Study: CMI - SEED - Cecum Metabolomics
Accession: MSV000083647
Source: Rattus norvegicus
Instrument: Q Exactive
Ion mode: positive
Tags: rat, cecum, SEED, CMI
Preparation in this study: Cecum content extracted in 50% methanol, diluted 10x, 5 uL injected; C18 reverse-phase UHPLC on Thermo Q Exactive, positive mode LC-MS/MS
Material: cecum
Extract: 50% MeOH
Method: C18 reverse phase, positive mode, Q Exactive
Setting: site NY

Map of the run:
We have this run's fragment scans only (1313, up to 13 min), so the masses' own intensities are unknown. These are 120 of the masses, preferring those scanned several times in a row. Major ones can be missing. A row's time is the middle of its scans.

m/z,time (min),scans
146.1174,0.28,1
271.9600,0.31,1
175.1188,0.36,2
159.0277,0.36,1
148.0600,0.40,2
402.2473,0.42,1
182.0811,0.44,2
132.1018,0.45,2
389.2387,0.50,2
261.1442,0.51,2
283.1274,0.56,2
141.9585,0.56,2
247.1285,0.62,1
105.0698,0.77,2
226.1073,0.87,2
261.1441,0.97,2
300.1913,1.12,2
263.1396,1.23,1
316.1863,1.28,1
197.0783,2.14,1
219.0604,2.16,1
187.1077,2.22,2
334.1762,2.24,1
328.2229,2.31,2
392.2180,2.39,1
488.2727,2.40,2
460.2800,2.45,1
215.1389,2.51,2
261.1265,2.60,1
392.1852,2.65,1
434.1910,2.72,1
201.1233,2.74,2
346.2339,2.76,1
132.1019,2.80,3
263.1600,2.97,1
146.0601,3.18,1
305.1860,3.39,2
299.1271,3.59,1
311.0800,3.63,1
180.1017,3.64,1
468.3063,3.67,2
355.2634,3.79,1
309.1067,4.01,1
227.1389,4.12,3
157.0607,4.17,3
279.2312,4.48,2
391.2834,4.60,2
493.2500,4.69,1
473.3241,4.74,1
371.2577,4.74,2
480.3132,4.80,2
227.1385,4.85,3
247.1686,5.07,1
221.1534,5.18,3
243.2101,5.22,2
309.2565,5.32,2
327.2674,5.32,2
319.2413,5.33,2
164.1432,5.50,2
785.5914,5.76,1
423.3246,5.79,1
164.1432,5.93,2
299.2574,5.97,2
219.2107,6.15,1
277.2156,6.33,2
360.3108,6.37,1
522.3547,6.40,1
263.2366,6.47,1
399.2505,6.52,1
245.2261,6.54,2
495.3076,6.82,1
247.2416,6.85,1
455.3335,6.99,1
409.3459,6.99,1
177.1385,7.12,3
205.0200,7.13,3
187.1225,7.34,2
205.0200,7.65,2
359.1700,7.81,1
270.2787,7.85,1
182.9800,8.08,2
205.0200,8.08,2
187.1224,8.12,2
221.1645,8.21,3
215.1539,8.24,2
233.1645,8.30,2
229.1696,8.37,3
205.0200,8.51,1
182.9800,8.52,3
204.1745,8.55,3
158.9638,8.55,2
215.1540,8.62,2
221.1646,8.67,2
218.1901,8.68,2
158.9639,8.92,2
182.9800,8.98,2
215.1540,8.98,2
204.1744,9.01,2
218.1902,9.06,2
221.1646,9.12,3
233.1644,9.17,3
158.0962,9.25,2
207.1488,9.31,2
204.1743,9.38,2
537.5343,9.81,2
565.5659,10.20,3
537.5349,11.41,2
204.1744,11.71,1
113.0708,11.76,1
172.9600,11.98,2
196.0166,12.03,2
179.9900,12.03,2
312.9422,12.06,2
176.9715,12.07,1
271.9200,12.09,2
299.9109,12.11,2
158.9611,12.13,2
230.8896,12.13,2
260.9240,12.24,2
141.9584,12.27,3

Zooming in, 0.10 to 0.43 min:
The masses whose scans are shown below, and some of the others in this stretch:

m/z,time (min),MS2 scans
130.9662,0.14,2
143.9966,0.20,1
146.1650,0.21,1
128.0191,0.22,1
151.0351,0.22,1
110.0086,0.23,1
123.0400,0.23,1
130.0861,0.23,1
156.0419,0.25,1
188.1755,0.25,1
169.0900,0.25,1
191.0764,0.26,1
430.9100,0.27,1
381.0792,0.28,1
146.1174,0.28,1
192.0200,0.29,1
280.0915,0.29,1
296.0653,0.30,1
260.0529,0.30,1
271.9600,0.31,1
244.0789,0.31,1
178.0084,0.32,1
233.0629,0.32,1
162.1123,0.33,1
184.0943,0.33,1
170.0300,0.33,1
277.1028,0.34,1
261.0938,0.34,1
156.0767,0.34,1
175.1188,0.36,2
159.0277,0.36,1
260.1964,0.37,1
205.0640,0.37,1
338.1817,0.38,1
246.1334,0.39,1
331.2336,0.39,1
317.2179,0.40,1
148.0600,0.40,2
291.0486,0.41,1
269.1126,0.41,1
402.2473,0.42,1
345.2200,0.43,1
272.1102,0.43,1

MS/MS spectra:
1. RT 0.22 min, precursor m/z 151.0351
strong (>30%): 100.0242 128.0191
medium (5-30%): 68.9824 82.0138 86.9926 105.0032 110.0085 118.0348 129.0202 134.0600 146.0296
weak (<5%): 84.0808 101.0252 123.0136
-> Reads as magnesium adduct ion (MgC5H7N2O2+).

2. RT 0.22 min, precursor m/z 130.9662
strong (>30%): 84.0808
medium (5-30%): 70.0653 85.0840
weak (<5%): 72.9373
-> Reads as iron adduct ion (FeC2H5NO2+). This scan alone may not settle the call.

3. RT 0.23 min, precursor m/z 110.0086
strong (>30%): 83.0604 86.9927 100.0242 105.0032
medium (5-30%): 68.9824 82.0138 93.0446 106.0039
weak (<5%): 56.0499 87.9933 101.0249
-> Reads as magnesium adduct ion (MgC3H4NO2+).

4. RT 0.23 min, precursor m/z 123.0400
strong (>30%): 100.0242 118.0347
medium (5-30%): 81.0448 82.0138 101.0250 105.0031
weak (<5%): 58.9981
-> Reads as magnesium adduct ion (MgC4H7N2O+).

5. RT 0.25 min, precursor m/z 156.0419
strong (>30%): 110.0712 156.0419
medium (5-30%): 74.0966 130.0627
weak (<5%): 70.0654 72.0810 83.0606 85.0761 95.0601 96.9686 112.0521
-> Likely inorganic or metal-containing ion. This scan alone may not settle the call.

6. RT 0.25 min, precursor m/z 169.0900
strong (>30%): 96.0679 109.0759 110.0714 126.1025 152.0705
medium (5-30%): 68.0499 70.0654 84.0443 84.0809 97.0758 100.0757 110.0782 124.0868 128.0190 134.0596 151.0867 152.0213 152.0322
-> No confident formula. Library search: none.

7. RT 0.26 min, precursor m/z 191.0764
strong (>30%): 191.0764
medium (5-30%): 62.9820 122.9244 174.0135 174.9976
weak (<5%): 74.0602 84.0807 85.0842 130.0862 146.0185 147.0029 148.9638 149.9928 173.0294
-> No confident formula. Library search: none.

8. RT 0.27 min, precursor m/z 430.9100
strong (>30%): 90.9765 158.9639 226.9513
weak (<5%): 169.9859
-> Likely salt cluster ion.

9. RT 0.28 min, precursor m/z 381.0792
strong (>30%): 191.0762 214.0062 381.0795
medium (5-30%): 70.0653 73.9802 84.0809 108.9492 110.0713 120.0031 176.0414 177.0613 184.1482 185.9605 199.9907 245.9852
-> Likely inorganic or metal-containing ion. This scan alone may not settle the call.

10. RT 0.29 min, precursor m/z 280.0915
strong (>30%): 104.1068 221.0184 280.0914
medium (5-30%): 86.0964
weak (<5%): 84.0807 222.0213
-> [M+Na]+ of C8H20NO6P: Glycero-3-phosphocholine, C[N+](C)(C)CCOP(=O)([O-])OCC(O)CO. Likely class: Glycerophospholipids.
Fragment ions:
  84.0807 C5H10N+
  86.0964 C5H12N+
  104.1068 C5H14NO+ choline
  221.0184 C5H11NaO6P+ (*CCOP(=O)([O-])OCC(O)CO)
  280.0914 precursor
Candidates for C8H20NO6P [M+Na]+, with the chance of each:
  Glycero-3-phosphocholine, C[N+](C)(C)CCOP(=O)([O-])OCC(O)CO (0.98)
  other (0.02)

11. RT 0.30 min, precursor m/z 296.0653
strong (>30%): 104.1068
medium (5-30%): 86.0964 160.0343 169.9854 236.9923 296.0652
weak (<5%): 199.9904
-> Comes out with scan 10, and the two masses fit one molecule, C8H20NO6P, as [M+Na]+ there and [M+K]+ here. Likely Glycero-3-phosphocholine, C[N+](C)(C)CCOP(=O)([O-])OCC(O)CO (C8H20NO6P, [M+K]+).
Fragment ions:
  86.0964 C5H12N+
  104.1068 C5H14NO+ choline
  236.9923 C5H11KO6P+ (*CCOP(=O)([O-])OCC(O)CO)
  296.0652 precursor
Candidates for C8H20NO6P [M+K]+, with the chance of each:
  Glycero-3-phosphocholine, C[N+](C)(C)CCOP(=O)([O-])OCC(O)CO (0.78)
  other (0.22)

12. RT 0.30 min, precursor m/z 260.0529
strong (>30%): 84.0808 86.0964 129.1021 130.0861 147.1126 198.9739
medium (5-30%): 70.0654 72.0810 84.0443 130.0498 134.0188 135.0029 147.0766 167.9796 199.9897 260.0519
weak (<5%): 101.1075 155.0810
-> Ion formula probably C11H11NNaO5+. This ion alone may not settle the call. Much of the strong signal is not assigned to this ion.

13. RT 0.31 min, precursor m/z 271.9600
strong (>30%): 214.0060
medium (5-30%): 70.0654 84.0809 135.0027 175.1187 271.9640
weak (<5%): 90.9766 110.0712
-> By mass alone: 70.0654 C4H8N+. No confident formula. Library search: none.

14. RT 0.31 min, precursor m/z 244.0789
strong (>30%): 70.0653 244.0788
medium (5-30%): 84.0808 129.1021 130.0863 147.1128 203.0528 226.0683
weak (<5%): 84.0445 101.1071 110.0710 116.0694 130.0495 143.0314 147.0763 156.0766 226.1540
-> Tentatively N-acetylglucosamine, CC(=O)NC1C(O)OC(CO)C(O)C1O or a related isomer (C8H15NO6, [M+Na]+). Likely class: Organooxygen compounds.
Fragment ions:
  70.0653 C4H8N+
  84.0445 C4H6NO+
  84.0808 C5H10N+
  130.0863 C6H12NO2+
  203.0528 C6H12NaO6+ (C2H3N lost)
  226.0683 C8H13NNaO5+ (H2O lost)
  244.0788 precursor
Candidates for C8H15NO6 [M+Na]+, with the chance of each:
  N-acetylglucosamine, CC(=O)NC1C(O)OC(CO)C(O)C1O (0.34)
  N-Acetyl-D-Mannosamine, CC(=O)NC(C=O)C(O)C(O)C(O)CO (0.19)
  other (0.47)

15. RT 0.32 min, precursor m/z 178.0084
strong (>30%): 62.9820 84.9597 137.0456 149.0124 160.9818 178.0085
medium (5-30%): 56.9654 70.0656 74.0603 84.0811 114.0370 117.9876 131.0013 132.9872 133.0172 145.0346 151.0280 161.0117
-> Losses from the precursor: NH3 to 160.9818, C2H4O2 to 117.9876. No confident formula. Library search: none.

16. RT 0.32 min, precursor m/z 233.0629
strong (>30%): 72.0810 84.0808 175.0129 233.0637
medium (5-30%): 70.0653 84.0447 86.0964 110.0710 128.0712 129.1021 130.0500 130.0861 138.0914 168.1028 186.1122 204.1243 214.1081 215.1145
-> By mass alone: 130.0500 C5H8NO3+, 110.0710 C5H8N3+, 84.0447 C4H6NO+, 70.0653 C4H8N+. No confident formula. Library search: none.

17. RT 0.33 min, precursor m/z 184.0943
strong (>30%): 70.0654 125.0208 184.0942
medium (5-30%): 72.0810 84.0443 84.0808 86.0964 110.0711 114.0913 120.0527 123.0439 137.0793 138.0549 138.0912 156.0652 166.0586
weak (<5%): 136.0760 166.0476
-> [M+Na]+ of C7H15NO3; best candidate, uncertain: Carnitine, C[N+](C)(C)CC(O)CC(=O)O.
Fragment ions:
  70.0654 C4H8N+
  72.0810 C4H10N+
  84.0443 C4H6NO+
  84.0808 C5H10N+
  86.0964 C5H12N+ (C2H3NaO3 lost)
  114.0913 C6H12NO+ (CH3NaO2 lost)
  125.0208 C4H6NaO3+ (C3H9N lost)
  184.0942 precursor
Candidates for C7H16NO3 [M+Na]+, with the chance of each:
  Carnitine, C[N+](C)(C)CC(O)CC(=O)O (0.58)
  other (0.42)

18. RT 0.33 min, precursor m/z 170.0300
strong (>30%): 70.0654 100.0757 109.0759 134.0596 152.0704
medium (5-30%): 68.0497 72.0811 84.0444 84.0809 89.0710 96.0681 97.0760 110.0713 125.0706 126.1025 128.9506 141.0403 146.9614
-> No confident formula. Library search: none.

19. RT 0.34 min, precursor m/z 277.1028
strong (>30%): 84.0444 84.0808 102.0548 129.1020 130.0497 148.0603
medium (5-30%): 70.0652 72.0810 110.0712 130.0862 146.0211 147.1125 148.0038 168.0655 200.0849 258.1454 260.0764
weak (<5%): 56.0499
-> [M+H]+ of C10H16N2O7; best candidate, uncertain: .gamma.-Glutamyl-L-glutamic Acid, NC(CCC(=O)NC(CCC(=O)O)C(=O)O)C(=O)O.
Fragment ions:
  56.0499 C3H6N+
  70.0652 C4H8N+
  72.0810 C4H10N+
  84.0444 C4H6NO+
  84.0808 C5H10N+
  102.0548 C4H8NO2+
  129.1020 C6H13N2O+
  130.0497 C5H8NO3+
  130.0862 C6H12NO2+
  147.1125 C6H15N2O2+
  148.0603 C5H10NO4+
  168.0655 C8H10NO3+
  260.0764 C10H14NO7+ (NH3 lost)
Candidates for C10H16N2O7 [M+H]+, with the chance of each:
  .gamma.-Glutamyl-L-glutamic Acid, NC(CCC(=O)NC(CCC(=O)O)C(=O)O)C(=O)O (0.63)
  Glu-glu, NC(CCC(=O)O)C(=O)NC(CCC(=O)O)C(=O)O (0.06)
  other (0.31)

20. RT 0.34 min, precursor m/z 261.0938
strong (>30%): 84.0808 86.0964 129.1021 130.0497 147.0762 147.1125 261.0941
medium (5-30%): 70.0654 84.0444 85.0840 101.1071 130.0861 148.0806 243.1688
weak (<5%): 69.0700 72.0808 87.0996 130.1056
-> Ion formula probably C14H14NO4+. The selected precursor is its M+1 isotope peak.

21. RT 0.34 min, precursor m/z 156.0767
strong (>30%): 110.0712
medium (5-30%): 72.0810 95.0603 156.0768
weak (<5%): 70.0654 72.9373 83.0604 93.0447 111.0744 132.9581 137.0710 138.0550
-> Likely histidine, NC(Cc1c[nH]cn1)C(=O)O (C6H9N3O2, [M+H]+). Likely class: Carboxylic acids and derivatives.
Fragment ions:
  70.0654 C4H8N+ (C2H2N2O2 lost)
  72.0810 C4H10N+ (C2N2O2 lost)
  83.0604 C4H7N2+ (*Cc1c[nH]cn1)
  95.0603 C5H7N2+ (CH3NO2 lost)
  110.0712 C5H8N3+ histidine immonium
  156.0768 precursor
Candidates for C6H9N3O2 [M+H]+, with the chance of each:
  histidine, NC(Cc1c[nH]cn1)C(=O)O (0.87)
  other (0.13)

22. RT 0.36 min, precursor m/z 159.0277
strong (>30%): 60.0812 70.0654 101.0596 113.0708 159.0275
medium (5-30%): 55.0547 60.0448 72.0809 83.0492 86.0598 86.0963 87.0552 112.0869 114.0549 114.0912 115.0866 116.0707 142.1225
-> By mass alone: 83.0492 C5H7O+, 55.0547 C4H7+. No confident formula. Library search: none.

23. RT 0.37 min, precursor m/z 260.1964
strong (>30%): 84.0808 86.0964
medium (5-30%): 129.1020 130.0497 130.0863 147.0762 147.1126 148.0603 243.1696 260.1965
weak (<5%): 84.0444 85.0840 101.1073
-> Ion C12H26N3O3+, likely [M+H]+ of C12H25N3O3; structure open. Likely class: Carboxylic acids and derivatives.
Fragment ions:
  84.0808 C5H10N+
  86.0964 C5H12N+
  101.1073 C5H13N2+
  129.1020 C6H13N2O+
  130.0497 C5H8NO3+
  130.0863 C6H12NO2+
  147.0762 C5H11N2O3+
  147.1126 C6H15N2O2+
  243.1696 C12H23N2O3+ (NH3 lost)
  260.1965 precursor
Candidates for C12H25N3O3 [M+H]+, with the chance of each:
  Lysyl-Isoleucine, CCC(C)C(NC(=O)C(N)CCCCN)C(=O)O (0.09)
  isoleucyl-lysine, CCC(C)C(N)C(=O)NC(CCCCN)C(=O)O (0.05)
  H-Lys-Leu-OH, CC(C)CC(NC(=O)C(N)CCCCN)C(=O)O (0.05)
  6-amino-2-(2-aminohexanoylamino)hexanoic acid, CCCCC(N)C(=O)NC(CCCCN)C(=O)O (0.03)
  other (0.78)

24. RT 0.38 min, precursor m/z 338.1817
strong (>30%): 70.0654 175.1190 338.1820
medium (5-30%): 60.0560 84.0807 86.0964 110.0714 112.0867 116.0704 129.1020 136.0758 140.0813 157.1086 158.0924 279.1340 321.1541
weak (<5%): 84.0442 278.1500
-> Tentatively Arginyltyrosine, N=C(N)NCCCC(N)C(=O)NC(Cc1ccc(O)cc1)C(=O)O or a related isomer (C15H23N5O4, [M+H]+). Likely class: Carboxylic acids and derivatives.
Fragment ions:
  70.0654 C4H8N+
  84.0442 C4H6NO+
  84.0807 C5H10N+
  86.0964 C5H12N+
  110.0714 C5H8N3+
  112.0867 C5H10N3+
  116.0704 C5H10NO2+
  129.1020 C6H13N2O+
  136.0758 C8H10NO+
  140.0813 C6H10N3O+
  157.1086 C6H13N4O+
  158.0924 C6H12N3O2+
  175.1190 C6H15N4O2+
  278.1500 C14H20N3O3+ (CH4N2O lost)
  279.1340 C14H19N2O4+ (CH5N3 lost)
  321.1541 C15H21N4O4+ (NH3 lost)
  338.1820 precursor
Candidates for C15H23N5O4 [M+H]+, with the chance of each:
  Arginyltyrosine, N=C(N)NCCCC(N)C(=O)NC(Cc1ccc(O)cc1)C(=O)O (0.25)
  Kyotorphin, N=C(N)NCCCC(NC(=O)C(N)Cc1ccc(O)cc1)C(=O)O (0.10)
  other (0.65)

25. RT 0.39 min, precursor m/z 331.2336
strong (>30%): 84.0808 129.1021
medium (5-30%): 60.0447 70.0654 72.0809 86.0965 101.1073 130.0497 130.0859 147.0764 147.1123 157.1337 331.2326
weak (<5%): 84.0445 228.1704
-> Tentatively Lys-Ala-Leu, CC(C)CC(NC(=O)C(C)NC(=O)C(N)CCCCN)C(=O)O or a related isomer (C15H30N4O4, [M+H]+). Likely class: Polypeptides.
Fragment ions:
  60.0447 C2H6NO+
  70.0654 C4H8N+
  72.0809 C4H10N+
  84.0445 C4H6NO+
  84.0808 C5H10N+
  86.0965 C5H12N+
  101.1073 C5H13N2+
  129.1021 C6H13N2O+
  130.0497 C5H8NO3+
  130.0859 C6H12NO2+
  147.0764 C5H11N2O3+
  147.1123 C6H15N2O2+
  157.1337 C8H17N2O+
  228.1704 C11H22N3O2+
  331.2326 precursor

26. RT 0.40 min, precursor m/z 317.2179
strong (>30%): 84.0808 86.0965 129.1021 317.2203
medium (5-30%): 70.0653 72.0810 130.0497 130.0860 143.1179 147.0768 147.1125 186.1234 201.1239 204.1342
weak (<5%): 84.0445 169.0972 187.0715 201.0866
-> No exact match. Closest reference: isoleucylisoleucyllysine, CCC(C)C(N)C(=O)NC(C(=O)NC(CCCCN)C(=O)O)C(C)CC ([M+H]+ 373.2809), shifted by -56.0626 (-C4H8). Formula C14H28N4O4, [M+H]+. Treat the relationship as a lead only.
Fragment ions:
  70.0653 C4H8N+
  72.0810 C4H10N+
  84.0445 C4H6NO+
  84.0808 C5H10N+
  86.0965 C5H12N+
  129.1021 C6H13N2O+
  130.0497 C5H8NO3+
  130.0860 C6H12NO2+
  143.1179 C7H15N2O+
  147.1125 C6H15N2O2+
  186.1234 C8H16N3O2+
  204.1342 C8H18N3O3+
  317.2203 precursor

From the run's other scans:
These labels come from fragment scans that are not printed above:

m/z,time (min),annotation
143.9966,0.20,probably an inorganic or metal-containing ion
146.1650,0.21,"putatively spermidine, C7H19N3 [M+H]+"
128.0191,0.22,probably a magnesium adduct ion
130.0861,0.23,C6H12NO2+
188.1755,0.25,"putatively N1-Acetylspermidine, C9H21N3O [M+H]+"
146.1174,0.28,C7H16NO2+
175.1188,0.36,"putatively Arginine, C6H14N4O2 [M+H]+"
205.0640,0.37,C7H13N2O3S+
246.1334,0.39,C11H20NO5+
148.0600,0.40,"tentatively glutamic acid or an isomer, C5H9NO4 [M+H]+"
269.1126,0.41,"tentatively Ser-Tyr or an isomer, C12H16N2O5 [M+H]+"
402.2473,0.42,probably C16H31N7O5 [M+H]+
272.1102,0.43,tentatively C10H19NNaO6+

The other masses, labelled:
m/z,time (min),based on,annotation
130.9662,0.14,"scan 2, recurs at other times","probably an iron adduct ion (perhaps background, or a peak's tail)"
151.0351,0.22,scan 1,probably a magnesium adduct ion
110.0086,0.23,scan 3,probably a magnesium adduct ion
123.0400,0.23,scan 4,probably a magnesium adduct ion
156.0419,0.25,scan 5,probably an inorganic or metal-containing ion
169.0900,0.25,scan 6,unknown
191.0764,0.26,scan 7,unknown
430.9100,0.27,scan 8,probably a salt cluster ion
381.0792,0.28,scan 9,probably an inorganic or metal-containing ion
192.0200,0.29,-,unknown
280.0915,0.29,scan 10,"Glycero-3-phosphocholine, C8H20NO6P [M+Na]+"
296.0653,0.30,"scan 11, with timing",probably [M+K]+ of the molecule that gives 280.0915 (Glycero-3-phosphocholine)
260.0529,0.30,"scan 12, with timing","tentatively C11H11NNaO5+ (the spectrum may be mixed), though it may just be [M+K]+ of the molecule that gives 244.0789 (tentatively N-acetylglucosamine or an isomer)"
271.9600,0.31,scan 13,unknown
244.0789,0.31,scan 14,"tentatively N-acetylglucosamine or an isomer, C8H15NO6 [M+Na]+"
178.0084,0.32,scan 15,unknown
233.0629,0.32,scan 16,unknown
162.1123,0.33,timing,probably [M+H]+ of the molecule that gives 184.0943 (tentatively Carnitine)
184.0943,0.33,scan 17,"tentatively Carnitine, C7H15NO3 [M+Na]+"
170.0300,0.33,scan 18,unknown
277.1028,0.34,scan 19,"tentatively .gamma.-Glutamyl-L-glutamic Acid, C10H16N2O7 [M+H]+"
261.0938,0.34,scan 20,perhaps an isotope peak of C14H14NO4+
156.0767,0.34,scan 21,"likely histidine, C6H9N3O2 [M+H]+"
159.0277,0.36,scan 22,unknown
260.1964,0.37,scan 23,probably C12H25N3O3 [M+H]+
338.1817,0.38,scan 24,"tentatively Arginyltyrosine or an isomer, C15H23N5O4 [M+H]+"
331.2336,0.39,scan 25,"tentatively Lys-Ala-Leu or an isomer, C15H30N4O4 [M+H]+"
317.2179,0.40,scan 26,probably C14H28N4O4 [M+H]+
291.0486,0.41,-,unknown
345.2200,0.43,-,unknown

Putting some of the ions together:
- At 0.29 min, 2 masses probably come from one molecule, Glycero-3-phosphocholine (C8H20NO6P): 280.0915 [M+Na]+ and 296.0653 [M+K]+.
- At 0.33 min, 2 masses probably come from one molecule, tentatively Carnitine (C7H15NO3): 184.0943 [M+Na]+ and 162.1123 [M+H]+.